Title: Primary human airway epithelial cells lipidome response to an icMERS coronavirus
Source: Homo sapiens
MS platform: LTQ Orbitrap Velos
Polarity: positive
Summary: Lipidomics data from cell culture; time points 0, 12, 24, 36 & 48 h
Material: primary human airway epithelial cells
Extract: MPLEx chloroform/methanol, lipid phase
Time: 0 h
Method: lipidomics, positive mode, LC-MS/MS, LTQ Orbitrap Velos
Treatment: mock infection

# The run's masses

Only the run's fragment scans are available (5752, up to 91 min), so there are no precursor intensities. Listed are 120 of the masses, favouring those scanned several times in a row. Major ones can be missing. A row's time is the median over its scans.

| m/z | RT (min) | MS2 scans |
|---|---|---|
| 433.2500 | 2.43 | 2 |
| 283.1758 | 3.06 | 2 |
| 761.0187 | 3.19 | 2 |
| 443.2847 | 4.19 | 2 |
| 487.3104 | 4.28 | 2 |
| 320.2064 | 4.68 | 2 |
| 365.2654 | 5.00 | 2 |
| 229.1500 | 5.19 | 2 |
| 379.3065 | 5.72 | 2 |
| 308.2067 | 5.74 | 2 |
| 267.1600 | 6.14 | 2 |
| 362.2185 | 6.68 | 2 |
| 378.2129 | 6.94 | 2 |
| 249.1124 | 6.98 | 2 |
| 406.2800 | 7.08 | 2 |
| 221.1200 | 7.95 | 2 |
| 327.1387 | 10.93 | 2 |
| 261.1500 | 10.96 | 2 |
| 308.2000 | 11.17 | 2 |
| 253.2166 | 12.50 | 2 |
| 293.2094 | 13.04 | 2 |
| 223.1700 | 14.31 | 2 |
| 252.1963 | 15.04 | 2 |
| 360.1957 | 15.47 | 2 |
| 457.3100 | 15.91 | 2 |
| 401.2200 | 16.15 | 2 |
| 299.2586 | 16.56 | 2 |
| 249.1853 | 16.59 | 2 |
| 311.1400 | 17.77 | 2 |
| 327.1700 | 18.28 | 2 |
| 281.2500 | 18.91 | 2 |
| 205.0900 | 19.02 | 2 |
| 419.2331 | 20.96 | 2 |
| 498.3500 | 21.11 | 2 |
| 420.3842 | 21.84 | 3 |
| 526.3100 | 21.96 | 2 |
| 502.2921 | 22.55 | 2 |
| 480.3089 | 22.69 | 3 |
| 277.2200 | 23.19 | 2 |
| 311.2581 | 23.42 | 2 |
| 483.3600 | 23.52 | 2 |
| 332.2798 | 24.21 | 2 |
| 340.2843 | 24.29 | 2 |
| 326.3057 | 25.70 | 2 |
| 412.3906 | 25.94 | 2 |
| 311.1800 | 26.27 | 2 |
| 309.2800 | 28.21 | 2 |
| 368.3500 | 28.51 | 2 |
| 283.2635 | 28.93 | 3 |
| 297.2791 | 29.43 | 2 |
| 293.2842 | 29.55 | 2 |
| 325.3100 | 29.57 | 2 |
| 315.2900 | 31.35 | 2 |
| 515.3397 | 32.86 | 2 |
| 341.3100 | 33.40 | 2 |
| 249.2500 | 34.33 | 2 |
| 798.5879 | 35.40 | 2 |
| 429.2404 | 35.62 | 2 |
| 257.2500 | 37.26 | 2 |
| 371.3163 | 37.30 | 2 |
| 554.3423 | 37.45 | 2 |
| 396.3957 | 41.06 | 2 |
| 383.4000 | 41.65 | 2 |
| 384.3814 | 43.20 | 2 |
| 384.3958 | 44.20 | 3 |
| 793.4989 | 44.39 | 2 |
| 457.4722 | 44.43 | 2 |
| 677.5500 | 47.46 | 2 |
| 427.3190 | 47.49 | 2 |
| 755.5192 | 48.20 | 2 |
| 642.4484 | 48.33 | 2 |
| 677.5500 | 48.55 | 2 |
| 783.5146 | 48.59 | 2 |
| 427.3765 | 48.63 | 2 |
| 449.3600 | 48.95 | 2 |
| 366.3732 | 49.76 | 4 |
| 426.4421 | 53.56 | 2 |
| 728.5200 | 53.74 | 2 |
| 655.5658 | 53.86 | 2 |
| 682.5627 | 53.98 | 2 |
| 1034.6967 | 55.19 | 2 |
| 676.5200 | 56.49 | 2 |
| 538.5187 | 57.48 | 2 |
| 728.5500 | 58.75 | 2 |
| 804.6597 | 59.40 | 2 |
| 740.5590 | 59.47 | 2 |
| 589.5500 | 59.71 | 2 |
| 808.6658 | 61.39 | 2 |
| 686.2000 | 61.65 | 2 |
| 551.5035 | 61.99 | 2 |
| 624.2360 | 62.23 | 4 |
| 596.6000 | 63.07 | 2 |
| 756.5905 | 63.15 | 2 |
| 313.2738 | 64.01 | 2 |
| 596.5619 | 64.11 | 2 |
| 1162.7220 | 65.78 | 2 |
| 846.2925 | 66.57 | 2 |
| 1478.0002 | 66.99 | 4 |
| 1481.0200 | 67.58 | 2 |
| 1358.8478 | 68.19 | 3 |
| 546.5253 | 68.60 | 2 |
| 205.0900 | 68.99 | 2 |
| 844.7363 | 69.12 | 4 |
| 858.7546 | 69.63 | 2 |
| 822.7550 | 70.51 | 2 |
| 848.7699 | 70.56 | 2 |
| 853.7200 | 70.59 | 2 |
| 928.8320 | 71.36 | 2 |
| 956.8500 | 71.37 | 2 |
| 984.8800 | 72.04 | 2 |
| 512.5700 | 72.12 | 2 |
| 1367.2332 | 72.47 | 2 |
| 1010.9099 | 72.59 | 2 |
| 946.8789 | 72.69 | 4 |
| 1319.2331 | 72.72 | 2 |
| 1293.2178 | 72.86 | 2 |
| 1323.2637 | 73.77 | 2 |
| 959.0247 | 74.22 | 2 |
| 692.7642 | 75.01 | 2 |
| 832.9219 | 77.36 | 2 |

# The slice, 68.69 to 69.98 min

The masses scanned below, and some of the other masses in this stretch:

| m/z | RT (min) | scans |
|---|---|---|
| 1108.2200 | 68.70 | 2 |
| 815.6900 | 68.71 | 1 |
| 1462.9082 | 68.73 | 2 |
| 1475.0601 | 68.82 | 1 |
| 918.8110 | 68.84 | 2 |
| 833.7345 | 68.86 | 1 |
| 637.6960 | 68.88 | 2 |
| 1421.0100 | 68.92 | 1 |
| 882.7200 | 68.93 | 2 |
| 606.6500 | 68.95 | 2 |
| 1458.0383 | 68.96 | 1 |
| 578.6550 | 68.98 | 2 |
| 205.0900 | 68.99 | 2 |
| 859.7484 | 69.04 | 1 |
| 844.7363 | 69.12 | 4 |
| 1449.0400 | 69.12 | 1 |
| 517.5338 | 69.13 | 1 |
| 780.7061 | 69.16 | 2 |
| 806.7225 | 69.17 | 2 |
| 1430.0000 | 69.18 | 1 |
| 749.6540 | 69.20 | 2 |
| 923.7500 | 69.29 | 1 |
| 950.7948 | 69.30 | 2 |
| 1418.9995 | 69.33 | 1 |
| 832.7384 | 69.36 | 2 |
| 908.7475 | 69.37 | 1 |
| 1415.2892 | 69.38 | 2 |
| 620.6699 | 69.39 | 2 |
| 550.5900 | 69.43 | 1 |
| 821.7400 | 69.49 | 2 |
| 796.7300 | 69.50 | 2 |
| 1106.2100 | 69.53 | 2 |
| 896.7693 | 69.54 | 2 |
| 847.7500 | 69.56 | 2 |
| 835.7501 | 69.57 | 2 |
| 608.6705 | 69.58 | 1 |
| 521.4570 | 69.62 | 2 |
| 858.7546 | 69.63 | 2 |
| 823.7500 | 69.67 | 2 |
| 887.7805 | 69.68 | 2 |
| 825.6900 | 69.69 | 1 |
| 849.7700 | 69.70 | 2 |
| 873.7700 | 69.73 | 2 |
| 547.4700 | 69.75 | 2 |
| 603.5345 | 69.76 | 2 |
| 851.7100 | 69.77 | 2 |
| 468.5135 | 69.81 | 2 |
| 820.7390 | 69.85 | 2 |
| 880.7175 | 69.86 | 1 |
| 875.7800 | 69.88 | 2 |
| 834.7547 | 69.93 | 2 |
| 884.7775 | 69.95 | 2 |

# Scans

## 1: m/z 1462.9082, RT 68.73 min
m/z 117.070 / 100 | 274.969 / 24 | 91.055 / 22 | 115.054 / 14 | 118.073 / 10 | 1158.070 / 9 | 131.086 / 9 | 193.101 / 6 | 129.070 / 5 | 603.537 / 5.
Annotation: Small ions: 131.086 C10H11+, 129.070 C10H9+, 117.070 C9H9+, 115.054 C9H7+, 91.055 C7H7+. Possible markers: 91.055 (benzyl or tropylium). No confident formula. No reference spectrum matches.

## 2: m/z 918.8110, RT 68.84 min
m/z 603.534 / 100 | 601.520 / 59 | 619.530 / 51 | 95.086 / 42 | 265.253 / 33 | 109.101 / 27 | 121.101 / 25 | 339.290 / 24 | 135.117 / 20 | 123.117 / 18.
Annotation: Best ion formula, uncertain: C57H108NO7+.
Peak assignments: 95.086 C7H11+ | 109.101 C8H13+ | 121.101 C9H13+ | 123.117 C9H15+ | 135.117 C10H15+ | 265.253 C18H33O+ | 339.290 C21H39O3+ | 601.520 C39H69O4+ | 603.534 C39H71O4+ | 619.530 C39H71O5+

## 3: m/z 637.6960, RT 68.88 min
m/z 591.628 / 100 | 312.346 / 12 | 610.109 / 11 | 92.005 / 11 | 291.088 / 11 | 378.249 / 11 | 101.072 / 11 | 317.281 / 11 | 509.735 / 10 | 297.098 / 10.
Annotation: Likely inorganic or metal-containing ion. This scan alone may not settle the call.

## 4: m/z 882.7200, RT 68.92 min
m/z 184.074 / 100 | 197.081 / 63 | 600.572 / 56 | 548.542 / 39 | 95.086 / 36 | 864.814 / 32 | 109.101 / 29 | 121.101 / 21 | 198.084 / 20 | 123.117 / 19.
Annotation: Small ions: 123.117 C9H15+, 121.101 C9H13+, 109.101 C8H13+, 95.086 C7H11+. No confident formula. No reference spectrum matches.

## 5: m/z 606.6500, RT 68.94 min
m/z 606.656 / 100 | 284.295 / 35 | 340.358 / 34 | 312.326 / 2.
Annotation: Best ion formula, uncertain: C41H84NO+.
Structure candidates for C41H83NO [M+H]+, most likely first: 0.07 CCCCCCCCCCCCCCCCCCCCCC(=O)NCCCCCCCCCCCCCCCCCCC (in silico) | 0.05 CCCCCCCCCCCCCCCCCCCCCCCNC(=O)CCCCCCCCCCCCCCCCC (in silico) | 0.88 other
Peak assignments: 284.295 C18H38NO+ | 312.326 C20H42NO+ | 340.358 C22H46NO+ | 606.656 C41H84NO+ precursor

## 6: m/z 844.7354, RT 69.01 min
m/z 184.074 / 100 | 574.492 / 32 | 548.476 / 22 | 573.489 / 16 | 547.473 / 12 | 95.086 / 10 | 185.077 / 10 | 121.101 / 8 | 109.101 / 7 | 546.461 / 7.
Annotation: Small ions: 121.101 C9H13+, 109.101 C8H13+, 95.086 C7H11+. No confident formula. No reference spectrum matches.

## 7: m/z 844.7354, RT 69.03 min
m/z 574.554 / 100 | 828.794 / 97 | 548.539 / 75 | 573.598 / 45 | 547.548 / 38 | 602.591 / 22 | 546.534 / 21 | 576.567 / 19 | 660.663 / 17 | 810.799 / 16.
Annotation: Ion formula C53H98NO6+; adduct and structure open. Class: Glycerolipids. This scan alone may not settle the call.
Peak assignments: 547.548 C37H71O2+ | 548.539 C36H70NO2+ | 573.598 C40H77O+ | 574.554 C38H72NO2+ | 576.567 C42H72+• | 602.591 C40H76NO2+ | 660.663 C44H86NO2+

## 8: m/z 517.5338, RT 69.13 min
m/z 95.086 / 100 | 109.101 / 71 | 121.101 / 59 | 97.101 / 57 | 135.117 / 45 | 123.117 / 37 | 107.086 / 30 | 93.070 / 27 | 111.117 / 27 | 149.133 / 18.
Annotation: Ion formula C36H69O+; adduct and structure open.
Peak assignments: 93.070 C7H9+ | 95.086 C7H11+ | 97.101 C7H13+ | 107.086 C8H11+ | 109.101 C8H13+ | 111.117 C8H15+ | 121.101 C9H13+ | 123.117 C9H15+ | 135.117 C10H15+ | 149.133 C11H17+

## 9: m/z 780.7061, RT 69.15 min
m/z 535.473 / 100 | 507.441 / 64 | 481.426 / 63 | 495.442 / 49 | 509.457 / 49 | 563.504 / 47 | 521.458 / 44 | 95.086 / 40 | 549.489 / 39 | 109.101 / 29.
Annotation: Lipid: TG 45:1 (C48H90O6, [M+NH4]+).
Peak assignments: 95.086 C7H11+ | 109.101 C8H13+ | 481.426 C30H57O4+ | 495.442 C31H59O4+ | 507.441 C32H59O4+ | 509.457 C32H61O4+ | 521.458 C33H61O4+ | 535.473 C34H63O4+ | 549.489 C35H65O4+ | 563.504 C36H67O4+

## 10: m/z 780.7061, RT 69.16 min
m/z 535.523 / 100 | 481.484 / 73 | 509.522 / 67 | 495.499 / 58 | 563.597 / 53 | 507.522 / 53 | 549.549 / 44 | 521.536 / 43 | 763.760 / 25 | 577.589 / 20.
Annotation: Ion formula C48H94NO6+; adduct and structure open. This scan alone may not settle the call.

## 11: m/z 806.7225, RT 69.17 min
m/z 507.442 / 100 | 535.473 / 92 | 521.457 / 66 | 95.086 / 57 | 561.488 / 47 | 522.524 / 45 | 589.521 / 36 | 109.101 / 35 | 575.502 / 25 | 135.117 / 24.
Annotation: Ion formula C50H96NO6+; adduct and structure open. Class: Glycerolipids.
Peak assignments: 95.086 C7H11+ | 109.101 C8H13+ | 135.117 C10H15+ | 507.442 C32H59O4+ | 521.457 C33H61O4+ | 522.524 C34H68NO2+ | 535.473 C34H63O4+ | 561.488 C36H65O4+ | 575.502 C37H67O4+ | 589.521 C38H69O4+

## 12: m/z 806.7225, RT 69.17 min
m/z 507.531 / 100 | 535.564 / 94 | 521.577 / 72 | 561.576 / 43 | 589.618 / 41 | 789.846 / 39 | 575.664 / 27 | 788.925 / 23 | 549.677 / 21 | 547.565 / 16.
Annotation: Ion formula C50H96NO6+; adduct and structure open. This scan alone may not settle the call.

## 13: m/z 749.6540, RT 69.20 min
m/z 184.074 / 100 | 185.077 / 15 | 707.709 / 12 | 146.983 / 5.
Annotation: Tentatively the lipid CerP 42:0;O2 (C42H86NO6P, [M+NH4]+).
Peak assignments: 184.074 C5H15NO4P+

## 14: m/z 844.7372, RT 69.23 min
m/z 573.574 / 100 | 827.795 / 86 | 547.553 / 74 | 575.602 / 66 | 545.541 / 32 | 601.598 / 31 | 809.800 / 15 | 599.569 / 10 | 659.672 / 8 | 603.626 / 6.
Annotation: Ion formula C53H98NO6+; adduct and structure open. This scan alone may not settle the call.

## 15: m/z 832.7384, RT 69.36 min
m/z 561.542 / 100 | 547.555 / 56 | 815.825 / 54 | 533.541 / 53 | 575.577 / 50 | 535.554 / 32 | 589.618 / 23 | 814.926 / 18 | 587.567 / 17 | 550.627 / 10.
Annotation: Best ion formula, uncertain: C52H98NO6+.

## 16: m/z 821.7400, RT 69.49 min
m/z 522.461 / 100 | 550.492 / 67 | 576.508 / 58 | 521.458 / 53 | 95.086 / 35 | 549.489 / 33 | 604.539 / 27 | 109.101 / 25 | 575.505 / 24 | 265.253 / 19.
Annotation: Best ion formula, uncertain: C51H98NO6+. What was isolated is the M+1 isotope of that ion.

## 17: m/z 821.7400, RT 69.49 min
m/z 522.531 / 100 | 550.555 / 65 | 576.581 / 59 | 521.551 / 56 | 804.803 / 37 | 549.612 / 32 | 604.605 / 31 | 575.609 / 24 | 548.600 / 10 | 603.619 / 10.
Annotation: Best ion formula, uncertain: C51H98NO6+. What was isolated is the M+1 isotope of that ion.

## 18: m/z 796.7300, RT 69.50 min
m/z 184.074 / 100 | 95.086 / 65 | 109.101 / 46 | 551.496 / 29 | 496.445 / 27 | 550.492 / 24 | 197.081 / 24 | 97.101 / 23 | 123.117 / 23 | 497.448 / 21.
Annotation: Small ions: 123.117 C9H15+, 109.101 C8H13+, 97.101 C7H13+, 95.086 C7H11+. No confident formula. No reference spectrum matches.

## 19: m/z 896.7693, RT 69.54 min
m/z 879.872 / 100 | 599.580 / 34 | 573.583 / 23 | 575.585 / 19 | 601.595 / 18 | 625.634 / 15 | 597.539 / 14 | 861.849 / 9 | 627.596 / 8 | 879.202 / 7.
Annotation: Best ion formula, uncertain: C57H102NO6+.

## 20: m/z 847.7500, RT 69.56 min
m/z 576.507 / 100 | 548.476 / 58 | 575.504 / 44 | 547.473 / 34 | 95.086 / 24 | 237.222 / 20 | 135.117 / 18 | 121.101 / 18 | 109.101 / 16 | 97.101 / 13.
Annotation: Small ions: 135.117 C10H15+, 121.101 C9H13+, 109.101 C8H13+, 97.101 C7H13+, 95.086 C7H11+. No confident formula. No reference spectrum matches. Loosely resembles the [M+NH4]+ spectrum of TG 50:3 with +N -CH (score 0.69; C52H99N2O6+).

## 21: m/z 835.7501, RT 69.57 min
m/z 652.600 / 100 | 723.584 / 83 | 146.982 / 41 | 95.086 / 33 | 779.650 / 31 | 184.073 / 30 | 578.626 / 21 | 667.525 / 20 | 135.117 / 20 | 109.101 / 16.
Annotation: Small ions: 135.117 C10H15+, 109.101 C8H13+, 95.086 C7H11+. No confident formula. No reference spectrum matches.

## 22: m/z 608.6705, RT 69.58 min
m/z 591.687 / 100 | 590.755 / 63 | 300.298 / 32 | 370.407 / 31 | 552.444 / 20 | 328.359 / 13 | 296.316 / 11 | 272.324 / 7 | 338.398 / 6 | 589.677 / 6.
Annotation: Best ion formula, uncertain: C41H86NO+.

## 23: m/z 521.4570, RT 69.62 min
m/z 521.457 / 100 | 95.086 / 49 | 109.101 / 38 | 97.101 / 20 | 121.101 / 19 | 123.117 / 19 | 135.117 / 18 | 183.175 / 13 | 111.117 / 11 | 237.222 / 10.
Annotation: Ion C33H61O4+, likely [M+H-H2O]+ of C33H62O5; structure open. Class: Glycerolipids.
Peak assignments: 95.086 C7H11+ | 97.101 C7H13+ | 109.101 C8H13+ | 111.117 C8H15+ | 121.101 C9H13+ | 123.117 C9H15+ | 135.117 C10H15+ | 183.175 C12H23O+ | 237.222 C16H29O+ | 521.457 C33H61O4+ precursor

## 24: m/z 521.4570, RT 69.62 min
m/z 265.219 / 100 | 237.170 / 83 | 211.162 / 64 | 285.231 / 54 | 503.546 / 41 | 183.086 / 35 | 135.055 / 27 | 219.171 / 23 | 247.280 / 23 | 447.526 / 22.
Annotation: Ion formula C33H61O4+; adduct and structure open. This scan alone may not settle the call.

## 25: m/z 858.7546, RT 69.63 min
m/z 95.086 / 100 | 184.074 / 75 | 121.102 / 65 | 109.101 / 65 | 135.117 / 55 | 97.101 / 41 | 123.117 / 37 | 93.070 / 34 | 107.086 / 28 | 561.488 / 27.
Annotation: Level 3: TG 51:4 | C54H96O6 | [M+NH4]+.
Peak assignments: 93.070 C7H9+ | 95.086 C7H11+ | 97.101 C7H13+ | 107.086 C8H11+ | 109.101 C8H13+ | 121.102 C9H13+ | 123.117 C9H15+ | 135.117 C10H15+ | 561.488 C36H65O4+

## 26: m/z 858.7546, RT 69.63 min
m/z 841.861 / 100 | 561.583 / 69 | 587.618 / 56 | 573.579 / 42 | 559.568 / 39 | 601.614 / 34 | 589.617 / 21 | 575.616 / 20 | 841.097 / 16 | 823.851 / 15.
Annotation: Best ion formula, uncertain: C54H100NO6+.

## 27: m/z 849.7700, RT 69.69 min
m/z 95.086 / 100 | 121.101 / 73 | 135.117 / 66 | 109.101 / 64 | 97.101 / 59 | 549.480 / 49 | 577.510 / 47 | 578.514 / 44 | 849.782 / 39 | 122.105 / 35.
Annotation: Small ions: 135.117 C10H15+, 121.101 C9H13+, 109.101 C8H13+, 97.101 C7H13+, 95.086 C7H11+. No confident formula. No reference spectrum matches. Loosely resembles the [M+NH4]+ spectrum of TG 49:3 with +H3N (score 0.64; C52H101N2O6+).

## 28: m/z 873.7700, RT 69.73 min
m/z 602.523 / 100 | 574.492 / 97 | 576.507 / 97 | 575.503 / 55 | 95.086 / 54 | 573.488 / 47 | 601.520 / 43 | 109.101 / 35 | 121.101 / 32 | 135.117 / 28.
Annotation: Best formula C54H97NO6 as [M+NH4]+; not identified further.
Peak assignments: 95.086 C7H11+ | 109.101 C8H13+ | 121.101 C9H13+ | 135.117 C10H15+ | 573.488 C37H65O4+ | 601.520 C39H69O4+

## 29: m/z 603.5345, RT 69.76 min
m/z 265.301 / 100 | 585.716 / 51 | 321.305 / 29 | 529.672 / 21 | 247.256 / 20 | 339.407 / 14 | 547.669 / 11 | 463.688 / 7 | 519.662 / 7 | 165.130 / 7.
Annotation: Best ion formula, uncertain: C39H71O4+.

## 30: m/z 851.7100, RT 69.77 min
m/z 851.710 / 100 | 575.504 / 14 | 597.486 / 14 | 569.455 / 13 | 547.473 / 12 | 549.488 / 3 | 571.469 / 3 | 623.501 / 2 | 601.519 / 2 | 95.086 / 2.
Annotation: Ion C53H96NaO6+, likely [M+Na]+ of C53H96O6; structure open. Class: Glycerolipids.
Peak assignments: 95.086 C7H11+ | 571.469 C35H64NaO4+ | 623.501 C39H68NaO4+ | 851.710 C53H96NaO6+ precursor

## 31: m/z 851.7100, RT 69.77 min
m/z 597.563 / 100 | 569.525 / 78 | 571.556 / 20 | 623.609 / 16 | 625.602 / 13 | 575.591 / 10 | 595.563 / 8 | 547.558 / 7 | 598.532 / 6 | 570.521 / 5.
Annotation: Ion C53H96NaO6+, likely [M+Na]+ of C53H96O6; structure open. Class: Glycerolipids. This scan alone may not settle the call.
Peak assignments: 569.525 C37H70NaO2+ | 597.563 C41H73O2+ | 623.609 C42H80NaO+

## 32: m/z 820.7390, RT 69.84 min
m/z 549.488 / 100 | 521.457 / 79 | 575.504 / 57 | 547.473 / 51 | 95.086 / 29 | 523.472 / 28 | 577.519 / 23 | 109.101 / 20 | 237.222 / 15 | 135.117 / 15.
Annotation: [M+NH4]+ of TG 48:2, C51H94O6 (rule-based lipid annotation).
Peak assignments: 95.086 C7H11+ | 109.101 C8H13+ | 135.117 C10H15+ | 237.222 C16H29O+ | 521.457 C33H61O4+ | 523.472 C33H63O4+ | 547.473 C35H63O4+ | 549.488 C35H65O4+ | 575.504 C37H67O4+ | 577.519 C37H69O4+

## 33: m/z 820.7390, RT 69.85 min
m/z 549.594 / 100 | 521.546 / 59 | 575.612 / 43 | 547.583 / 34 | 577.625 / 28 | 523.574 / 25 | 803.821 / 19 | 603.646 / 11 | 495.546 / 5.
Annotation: Ion formula C51H98NO6+; adduct and structure open. This scan alone may not settle the call.

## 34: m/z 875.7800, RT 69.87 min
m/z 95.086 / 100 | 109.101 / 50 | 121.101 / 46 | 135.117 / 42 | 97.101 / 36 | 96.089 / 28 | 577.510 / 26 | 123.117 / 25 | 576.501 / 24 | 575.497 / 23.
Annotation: Ion formula C54H103N2O6+; adduct and structure open. This ion alone may not settle the call.
Peak assignments: 95.086 C7H11+ | 97.101 C7H13+ | 109.101 C8H13+ | 121.101 C9H13+ | 123.117 C9H15+ | 135.117 C10H15+ | 576.501 C36H66NO4+ | 577.510 C36H67NO4+•

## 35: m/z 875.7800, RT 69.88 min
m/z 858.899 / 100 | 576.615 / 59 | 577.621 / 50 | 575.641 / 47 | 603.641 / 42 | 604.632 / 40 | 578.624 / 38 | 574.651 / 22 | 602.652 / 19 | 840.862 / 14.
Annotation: Best ion formula, uncertain: C54H103N2O6+. This ion alone may not settle the call.

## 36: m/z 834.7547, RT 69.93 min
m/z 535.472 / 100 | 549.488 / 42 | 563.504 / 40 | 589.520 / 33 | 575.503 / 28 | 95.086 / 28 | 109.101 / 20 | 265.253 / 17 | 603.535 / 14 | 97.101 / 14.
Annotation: Level 3: TG 49:2 | C52H96O6 | [M+NH4]+.
Peak assignments: 95.086 C7H11+ | 97.101 C7H13+ | 109.101 C8H13+ | 265.253 C18H33O+ | 535.472 C34H63O4+ | 549.488 C35H65O4+ | 563.504 C36H67O4+ | 575.503 C37H67O4+ | 589.520 C38H69O4+ | 603.535 C39H71O4+

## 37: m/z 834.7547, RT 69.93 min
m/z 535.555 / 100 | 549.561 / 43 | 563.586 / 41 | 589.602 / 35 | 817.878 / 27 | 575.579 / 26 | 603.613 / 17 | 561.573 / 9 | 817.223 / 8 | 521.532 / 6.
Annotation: Best ion formula, uncertain: C52H100NO6+.

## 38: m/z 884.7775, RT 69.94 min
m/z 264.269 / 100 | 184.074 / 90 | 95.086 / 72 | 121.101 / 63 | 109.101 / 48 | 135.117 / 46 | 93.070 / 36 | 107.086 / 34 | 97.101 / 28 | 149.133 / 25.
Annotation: Small ions: 149.133 C11H17+, 135.117 C10H15+, 121.101 C9H13+, 109.101 C8H13+, 107.086 C8H11+, 97.101 C7H13+, 95.086 C7H11+, 93.070 C7H9+. No confident formula. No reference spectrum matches.

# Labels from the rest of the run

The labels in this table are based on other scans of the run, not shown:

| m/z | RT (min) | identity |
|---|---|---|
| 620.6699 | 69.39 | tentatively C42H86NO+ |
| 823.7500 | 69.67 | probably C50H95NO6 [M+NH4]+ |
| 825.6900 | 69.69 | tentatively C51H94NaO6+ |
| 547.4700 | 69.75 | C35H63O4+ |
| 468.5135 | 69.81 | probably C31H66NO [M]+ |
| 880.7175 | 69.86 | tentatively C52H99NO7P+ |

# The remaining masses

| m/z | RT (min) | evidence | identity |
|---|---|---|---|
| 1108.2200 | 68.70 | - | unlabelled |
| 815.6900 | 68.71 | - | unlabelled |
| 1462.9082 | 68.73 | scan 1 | unlabelled |
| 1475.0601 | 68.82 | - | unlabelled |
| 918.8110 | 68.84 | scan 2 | tentatively C57H108NO7+ |
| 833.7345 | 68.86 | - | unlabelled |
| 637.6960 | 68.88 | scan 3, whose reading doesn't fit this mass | unlabelled |
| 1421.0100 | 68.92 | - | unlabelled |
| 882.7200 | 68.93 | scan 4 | unlabelled |
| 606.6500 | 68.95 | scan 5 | tentatively C41H84NO+ |
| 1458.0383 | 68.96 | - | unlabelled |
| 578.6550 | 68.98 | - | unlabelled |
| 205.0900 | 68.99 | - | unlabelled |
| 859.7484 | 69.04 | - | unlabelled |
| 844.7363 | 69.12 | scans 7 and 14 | probably C53H98NO6+ |
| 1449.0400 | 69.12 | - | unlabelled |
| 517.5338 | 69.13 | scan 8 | C36H69O+ |
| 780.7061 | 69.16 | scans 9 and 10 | TG 45:1, C48H90O6 [M+NH4]+ |
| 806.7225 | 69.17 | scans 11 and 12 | C50H96NO6+ |
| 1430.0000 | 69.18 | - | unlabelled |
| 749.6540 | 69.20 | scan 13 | tentatively CerP 42:0;O2, C42H86NO6P [M+NH4]+ |
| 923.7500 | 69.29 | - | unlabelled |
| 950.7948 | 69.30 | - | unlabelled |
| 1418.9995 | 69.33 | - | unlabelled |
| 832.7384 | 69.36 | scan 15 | tentatively C52H98NO6+ |
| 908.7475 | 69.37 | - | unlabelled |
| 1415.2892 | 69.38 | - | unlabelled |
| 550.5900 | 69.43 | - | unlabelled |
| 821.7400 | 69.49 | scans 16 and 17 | perhaps an isotope peak of C51H98NO6+ |
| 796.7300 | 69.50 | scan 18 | unlabelled |
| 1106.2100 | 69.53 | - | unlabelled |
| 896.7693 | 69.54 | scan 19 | tentatively C57H102NO6+ |
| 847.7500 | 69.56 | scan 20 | unlabelled |
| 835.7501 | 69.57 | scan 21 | unlabelled |
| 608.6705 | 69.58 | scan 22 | tentatively C41H86NO+ |
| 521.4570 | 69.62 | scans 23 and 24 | probably C33H62O5 [M+H-H2O]+ |
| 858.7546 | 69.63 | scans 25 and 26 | TG 51:4, C54H96O6 [M+NH4]+ |
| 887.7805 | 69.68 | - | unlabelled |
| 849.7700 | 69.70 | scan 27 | unlabelled |
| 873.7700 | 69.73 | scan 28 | probably C54H97NO6 [M+NH4]+ |
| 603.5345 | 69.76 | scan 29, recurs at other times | tentatively C39H71O4+ (perhaps background, or a peak's tail) |
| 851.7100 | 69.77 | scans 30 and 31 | probably C53H96O6 [M+Na]+ |
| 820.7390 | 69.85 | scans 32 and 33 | TG 48:2, C51H94O6 [M+NH4]+ |
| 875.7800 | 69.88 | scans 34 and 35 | probably C54H103N2O6+ |
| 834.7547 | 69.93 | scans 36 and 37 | TG 49:2, C52H96O6 [M+NH4]+ |
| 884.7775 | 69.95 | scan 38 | unlabelled |